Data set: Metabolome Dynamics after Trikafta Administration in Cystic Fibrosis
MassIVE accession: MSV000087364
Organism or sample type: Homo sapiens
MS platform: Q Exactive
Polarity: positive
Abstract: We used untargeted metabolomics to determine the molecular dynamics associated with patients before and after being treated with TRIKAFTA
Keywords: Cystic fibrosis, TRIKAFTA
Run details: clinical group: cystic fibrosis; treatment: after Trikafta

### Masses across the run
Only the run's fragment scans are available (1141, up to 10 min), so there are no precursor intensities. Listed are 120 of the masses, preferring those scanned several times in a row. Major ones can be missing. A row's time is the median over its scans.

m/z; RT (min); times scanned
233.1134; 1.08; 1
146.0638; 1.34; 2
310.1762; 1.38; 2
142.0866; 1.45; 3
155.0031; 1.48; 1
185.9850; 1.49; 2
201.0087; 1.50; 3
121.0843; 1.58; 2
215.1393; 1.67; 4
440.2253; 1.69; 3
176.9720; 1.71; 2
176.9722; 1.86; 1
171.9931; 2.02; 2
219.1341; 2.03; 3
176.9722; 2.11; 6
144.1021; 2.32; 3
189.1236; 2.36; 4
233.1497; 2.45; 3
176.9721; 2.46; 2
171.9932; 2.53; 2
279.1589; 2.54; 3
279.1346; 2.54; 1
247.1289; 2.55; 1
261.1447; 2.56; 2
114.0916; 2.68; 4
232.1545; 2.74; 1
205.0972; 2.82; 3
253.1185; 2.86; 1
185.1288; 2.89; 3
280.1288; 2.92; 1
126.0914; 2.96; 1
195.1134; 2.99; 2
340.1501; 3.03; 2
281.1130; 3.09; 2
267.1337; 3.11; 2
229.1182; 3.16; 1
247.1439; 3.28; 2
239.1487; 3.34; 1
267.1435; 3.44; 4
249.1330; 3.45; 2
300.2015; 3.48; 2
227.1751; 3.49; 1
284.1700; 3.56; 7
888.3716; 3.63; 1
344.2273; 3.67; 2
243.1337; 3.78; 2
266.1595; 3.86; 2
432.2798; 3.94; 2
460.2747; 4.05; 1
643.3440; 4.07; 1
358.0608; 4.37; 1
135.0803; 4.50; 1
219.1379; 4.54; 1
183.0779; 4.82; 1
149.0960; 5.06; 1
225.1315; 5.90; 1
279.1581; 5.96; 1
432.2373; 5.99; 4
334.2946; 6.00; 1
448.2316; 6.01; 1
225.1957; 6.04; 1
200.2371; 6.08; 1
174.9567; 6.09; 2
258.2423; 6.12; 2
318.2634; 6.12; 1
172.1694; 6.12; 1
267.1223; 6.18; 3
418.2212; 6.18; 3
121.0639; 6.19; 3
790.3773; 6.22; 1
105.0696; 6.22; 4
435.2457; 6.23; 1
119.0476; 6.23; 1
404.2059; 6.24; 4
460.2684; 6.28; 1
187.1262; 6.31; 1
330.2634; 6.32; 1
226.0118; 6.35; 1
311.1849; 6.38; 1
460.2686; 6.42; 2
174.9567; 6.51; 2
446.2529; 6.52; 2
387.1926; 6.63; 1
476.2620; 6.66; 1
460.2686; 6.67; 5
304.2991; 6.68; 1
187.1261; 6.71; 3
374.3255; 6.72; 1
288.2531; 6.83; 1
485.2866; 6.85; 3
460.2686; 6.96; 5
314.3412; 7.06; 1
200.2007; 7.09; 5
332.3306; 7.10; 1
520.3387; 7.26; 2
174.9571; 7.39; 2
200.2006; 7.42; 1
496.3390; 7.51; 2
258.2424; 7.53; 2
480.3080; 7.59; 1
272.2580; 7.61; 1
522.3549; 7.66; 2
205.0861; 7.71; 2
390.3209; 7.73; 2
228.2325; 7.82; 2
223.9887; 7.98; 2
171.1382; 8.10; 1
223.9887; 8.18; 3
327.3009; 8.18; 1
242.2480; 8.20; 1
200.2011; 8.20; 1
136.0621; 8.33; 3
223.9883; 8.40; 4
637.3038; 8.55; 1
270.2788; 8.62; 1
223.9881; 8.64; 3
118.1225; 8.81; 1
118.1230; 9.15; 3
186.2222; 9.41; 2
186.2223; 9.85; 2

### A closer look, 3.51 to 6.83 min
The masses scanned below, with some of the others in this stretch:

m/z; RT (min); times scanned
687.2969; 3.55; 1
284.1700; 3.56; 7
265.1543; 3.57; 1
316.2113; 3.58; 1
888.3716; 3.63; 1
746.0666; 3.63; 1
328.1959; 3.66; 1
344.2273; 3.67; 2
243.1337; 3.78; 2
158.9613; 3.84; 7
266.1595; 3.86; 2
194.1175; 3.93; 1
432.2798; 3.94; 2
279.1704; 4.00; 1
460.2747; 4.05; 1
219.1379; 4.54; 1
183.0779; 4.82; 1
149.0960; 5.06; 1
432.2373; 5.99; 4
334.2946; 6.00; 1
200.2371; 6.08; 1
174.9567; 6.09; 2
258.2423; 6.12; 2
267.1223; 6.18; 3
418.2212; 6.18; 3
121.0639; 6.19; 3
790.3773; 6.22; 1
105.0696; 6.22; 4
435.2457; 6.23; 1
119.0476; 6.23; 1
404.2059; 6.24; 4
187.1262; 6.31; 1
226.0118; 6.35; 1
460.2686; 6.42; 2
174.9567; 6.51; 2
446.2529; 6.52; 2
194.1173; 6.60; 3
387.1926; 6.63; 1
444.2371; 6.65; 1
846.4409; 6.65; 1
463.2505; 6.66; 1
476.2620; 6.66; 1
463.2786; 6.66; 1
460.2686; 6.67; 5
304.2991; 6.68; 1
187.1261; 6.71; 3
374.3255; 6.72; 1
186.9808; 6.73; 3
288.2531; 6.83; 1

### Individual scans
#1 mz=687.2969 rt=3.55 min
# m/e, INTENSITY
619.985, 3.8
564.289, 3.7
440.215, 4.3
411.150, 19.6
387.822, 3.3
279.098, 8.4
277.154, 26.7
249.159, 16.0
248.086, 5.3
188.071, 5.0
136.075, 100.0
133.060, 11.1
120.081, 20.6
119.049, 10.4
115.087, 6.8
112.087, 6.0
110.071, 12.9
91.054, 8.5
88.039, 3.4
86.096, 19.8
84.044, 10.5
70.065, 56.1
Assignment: C32H43N6O11+; most likely C32H42N6O11 as [M+H]+. No structure assigned. A better scan would help confirm this.

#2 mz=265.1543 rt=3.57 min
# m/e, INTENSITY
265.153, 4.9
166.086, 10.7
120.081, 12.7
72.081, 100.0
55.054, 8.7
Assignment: [M+H]+ of C14H20N2O3; probably Valylphenylalanine, CC(C)C(N)C(=O)NC(Cc1ccccc1)C(=O)O or a near isomer. Likely class: Carboxylic acids and derivatives.

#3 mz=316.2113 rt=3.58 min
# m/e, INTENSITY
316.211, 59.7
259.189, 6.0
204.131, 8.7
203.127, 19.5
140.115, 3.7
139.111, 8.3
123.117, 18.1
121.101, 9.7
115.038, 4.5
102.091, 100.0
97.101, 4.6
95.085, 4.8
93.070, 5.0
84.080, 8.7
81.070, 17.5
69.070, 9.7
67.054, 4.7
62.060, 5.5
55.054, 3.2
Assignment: C16H30NO5+; most likely C16H29NO5 as [M+H]+. No structure assigned.

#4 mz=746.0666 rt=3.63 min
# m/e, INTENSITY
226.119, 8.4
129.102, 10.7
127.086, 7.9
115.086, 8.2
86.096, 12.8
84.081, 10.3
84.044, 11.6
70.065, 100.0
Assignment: Small ions: 129.102 C6H13N2O+, 86.096 C5H12N+, 84.081 C5H10N+, 84.044 C4H6NO+, 70.065 C4H8N+. Possible markers: 70.065 (proline immonium).

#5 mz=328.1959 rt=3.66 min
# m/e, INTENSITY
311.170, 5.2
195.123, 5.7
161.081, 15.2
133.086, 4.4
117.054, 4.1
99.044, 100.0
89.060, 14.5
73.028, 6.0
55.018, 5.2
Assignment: [M+NH4]+ of C13H26O8; best candidate, uncertain: O=C(O)CCOCCOCCOCCOCCOCCO. Likely class: Carboxylic acids and derivatives.
Chance of each structure for C13H26O8 [M+NH4]+: O=C(O)CCOCCOCCOCCOCCOCCO (0.58) | not listed (0.42)

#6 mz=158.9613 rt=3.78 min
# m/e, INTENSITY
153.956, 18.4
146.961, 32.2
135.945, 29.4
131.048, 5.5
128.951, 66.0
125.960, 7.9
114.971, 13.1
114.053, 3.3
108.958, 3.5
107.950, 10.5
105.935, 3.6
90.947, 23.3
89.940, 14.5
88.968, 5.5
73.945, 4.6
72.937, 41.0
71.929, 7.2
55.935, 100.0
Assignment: Likely salt cluster ion.

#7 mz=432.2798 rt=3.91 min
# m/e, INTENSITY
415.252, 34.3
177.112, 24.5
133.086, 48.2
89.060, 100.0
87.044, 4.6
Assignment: Losses from the precursor: NH3 to 415.252. [M+NH4]+ of C18H38O10, probably Nonaethylene glycol, OCCOCCOCCOCCOCCOCCOCCOCCOCCO. Likely class: Organooxygen compounds.
Chance of each structure for C18H38O10 [M+NH4]+: Nonaethylene glycol, OCCOCCOCCOCCOCCOCCOCCOCCOCCO (0.88) | not listed (0.12)

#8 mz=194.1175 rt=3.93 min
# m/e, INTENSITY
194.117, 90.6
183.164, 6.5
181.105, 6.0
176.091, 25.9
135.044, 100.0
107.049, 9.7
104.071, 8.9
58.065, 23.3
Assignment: Losses from the precursor: C3H9N to 135.044. [M]+ of C11H16NO2; best candidate, uncertain: (4-carboxyphenyl)methyl-trimethylazanium, C[N+](C)(C)Cc1ccc(C(=O)O)cc1.
Chance of each structure for C11H16NO2 [M]+: (4-carboxyphenyl)methyl-trimethylazanium, C[N+](C)(C)Cc1ccc(C(=O)O)cc1 (0.55) | (3-carboxyphenyl)methyl-trimethylazanium, C[N+](C)(C)Cc1cccc(C(=O)O)c1 (0.06) | not listed (0.39)

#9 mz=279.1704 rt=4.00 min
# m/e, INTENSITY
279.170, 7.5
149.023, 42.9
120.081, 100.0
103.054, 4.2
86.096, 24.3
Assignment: C15H23N2O3+; most likely C15H22N2O3 as [M+H]+. No structure assigned. Likely class: Carboxylic acids and derivatives.
Chance of each structure for C15H22N2O3 [M+H]+: H-Leu-Phe-OH, CC(C)CC(N)C(=O)NC(Cc1ccccc1)C(=O)O (0.12) | H-Phe-Leu-OH, CC(C)CC(NC(=O)C(N)Cc1ccccc1)C(=O)O (0.06) | H-Ile-Phe, CCC(C)C(N)C(=O)NC(Cc1ccccc1)C(=O)O (0.05) | Phenylalanylisoleucine, CCC(C)C(NC(=O)C(N)Cc1ccccc1)C(=O)O (0.03) | not listed (0.74)

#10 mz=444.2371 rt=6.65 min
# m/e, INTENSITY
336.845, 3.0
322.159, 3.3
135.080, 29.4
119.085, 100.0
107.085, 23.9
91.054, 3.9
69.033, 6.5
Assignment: Small ions: 135.080 C9H11O+, 119.085 C9H11+, 107.085 C8H11+, 69.033 C4H5O+. Tentative formulas, best first: C25H34NO6+, score 0.71.

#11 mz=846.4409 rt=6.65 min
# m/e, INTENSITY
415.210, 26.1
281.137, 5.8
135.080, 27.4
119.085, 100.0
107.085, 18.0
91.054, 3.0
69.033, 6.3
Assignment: Small ions: 135.080 C9H11O+, 119.085 C9H11+, 107.085 C8H11+, 69.033 C4H5O+.

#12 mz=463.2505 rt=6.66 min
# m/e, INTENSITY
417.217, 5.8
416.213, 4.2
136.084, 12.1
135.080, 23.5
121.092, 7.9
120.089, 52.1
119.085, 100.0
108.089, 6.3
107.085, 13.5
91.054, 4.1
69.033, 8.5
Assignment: Small ions: 135.080 C9H11O+, 119.085 C9H11+, 107.085 C8H11+, 69.033 C4H5O+.

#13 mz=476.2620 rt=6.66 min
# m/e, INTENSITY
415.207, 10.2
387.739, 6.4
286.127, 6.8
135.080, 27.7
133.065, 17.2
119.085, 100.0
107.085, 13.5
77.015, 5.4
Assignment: Best ion formula, uncertain: C26H38NO7+. A better scan would help confirm this.

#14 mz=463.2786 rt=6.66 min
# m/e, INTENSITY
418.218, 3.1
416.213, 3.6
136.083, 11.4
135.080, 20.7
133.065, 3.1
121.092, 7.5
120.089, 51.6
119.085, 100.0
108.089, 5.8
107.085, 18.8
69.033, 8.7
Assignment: Small ions: 135.080 C9H11O+, 119.085 C9H11+, 107.085 C8H11+, 69.033 C4H5O+.

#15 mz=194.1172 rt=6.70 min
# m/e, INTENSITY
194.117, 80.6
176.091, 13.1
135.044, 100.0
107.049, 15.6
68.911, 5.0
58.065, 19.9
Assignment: Losses from the precursor: C3H9N to 135.044. [M]+ of C11H16NO2; best candidate, uncertain: (4-carboxyphenyl)methyl-trimethylazanium, C[N+](C)(C)Cc1ccc(C(=O)O)cc1.
Chance of each structure for C11H16NO2 [M]+: (4-carboxyphenyl)methyl-trimethylazanium, C[N+](C)(C)Cc1ccc(C(=O)O)cc1 (0.57) | (3-carboxyphenyl)methyl-trimethylazanium, C[N+](C)(C)Cc1cccc(C(=O)O)c1 (0.06) | not listed (0.37)

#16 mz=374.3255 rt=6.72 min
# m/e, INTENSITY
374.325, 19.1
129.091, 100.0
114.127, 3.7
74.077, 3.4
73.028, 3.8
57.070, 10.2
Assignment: Best ion formula, uncertain: C21H44NO4+. A better scan would help confirm this.

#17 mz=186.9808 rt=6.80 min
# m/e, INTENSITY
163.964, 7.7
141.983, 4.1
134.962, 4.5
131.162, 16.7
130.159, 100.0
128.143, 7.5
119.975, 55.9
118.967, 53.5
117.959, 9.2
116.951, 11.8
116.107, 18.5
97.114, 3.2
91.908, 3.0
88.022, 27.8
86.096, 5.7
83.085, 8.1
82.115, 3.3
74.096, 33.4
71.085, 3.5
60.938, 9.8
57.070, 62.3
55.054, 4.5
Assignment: Likely inorganic or metal-containing ion. A better scan would help confirm this.

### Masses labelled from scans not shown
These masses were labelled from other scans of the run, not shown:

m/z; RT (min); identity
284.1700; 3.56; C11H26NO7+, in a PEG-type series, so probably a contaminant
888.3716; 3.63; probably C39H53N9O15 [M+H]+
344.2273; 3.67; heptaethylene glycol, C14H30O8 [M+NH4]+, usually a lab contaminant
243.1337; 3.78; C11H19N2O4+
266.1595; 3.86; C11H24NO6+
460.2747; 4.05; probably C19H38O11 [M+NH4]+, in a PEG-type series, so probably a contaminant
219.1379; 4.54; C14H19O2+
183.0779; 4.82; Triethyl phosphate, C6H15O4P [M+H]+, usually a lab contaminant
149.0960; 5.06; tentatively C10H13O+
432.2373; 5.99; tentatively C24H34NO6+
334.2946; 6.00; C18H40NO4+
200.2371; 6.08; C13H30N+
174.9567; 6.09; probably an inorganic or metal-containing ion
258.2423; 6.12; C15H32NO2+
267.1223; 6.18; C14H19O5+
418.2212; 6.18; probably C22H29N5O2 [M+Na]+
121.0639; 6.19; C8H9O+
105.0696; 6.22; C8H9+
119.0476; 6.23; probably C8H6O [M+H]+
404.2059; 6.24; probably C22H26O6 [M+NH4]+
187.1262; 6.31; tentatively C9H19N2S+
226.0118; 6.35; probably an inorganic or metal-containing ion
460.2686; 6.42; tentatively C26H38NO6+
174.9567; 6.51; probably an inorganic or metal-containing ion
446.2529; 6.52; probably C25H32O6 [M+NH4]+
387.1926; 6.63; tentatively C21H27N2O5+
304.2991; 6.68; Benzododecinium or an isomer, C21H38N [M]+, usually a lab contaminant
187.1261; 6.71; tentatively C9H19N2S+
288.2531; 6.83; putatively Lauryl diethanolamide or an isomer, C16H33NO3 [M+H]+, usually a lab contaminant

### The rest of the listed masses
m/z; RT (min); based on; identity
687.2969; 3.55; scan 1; probably C32H42N6O11 [M+H]+
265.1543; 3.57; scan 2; likely Valylphenylalanine or an isomer, C14H20N2O3 [M+H]+
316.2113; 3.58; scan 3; probably C16H29NO5 [M+H]+
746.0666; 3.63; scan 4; unassigned
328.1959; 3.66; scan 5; tentatively O=C(O)CCOCCOCCOCCOCCOCCO, C13H26O8 [M+NH4]+, usually a lab contaminant
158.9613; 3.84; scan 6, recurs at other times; probably a salt cluster ion (perhaps background, or a peak's tail)
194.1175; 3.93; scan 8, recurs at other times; tentatively (4-carboxyphenyl)methyl-trimethylazanium, C11H16NO2 [M]+, usually a lab contaminant (perhaps background, or a peak's tail)
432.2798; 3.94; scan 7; likely Nonaethylene glycol, C18H38O10 [M+NH4]+, usually a lab contaminant
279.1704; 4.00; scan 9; probably C15H22N2O3 [M+H]+
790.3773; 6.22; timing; probably [2M+NH4]+ of the molecule that gives 404.2059 (C22H26O6)
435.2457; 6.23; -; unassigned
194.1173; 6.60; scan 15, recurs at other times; tentatively (4-carboxyphenyl)methyl-trimethylazanium, C11H16NO2 [M]+, usually a lab contaminant (perhaps background, or a peak's tail)
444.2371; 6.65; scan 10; unassigned
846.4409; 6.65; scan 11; unassigned
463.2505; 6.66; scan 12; unassigned
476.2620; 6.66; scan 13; tentatively C26H38NO7+
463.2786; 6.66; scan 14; unassigned
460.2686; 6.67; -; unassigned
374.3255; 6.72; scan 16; tentatively C21H44NO4+
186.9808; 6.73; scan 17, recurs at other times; probably an inorganic or metal-containing ion (perhaps background, or a peak's tail)

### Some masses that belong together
- At 6.24 min, 2 masses probably come from one molecule, C22H26O6: 404.2059 [M+NH4]+ and 790.3773 [2M+NH4]+.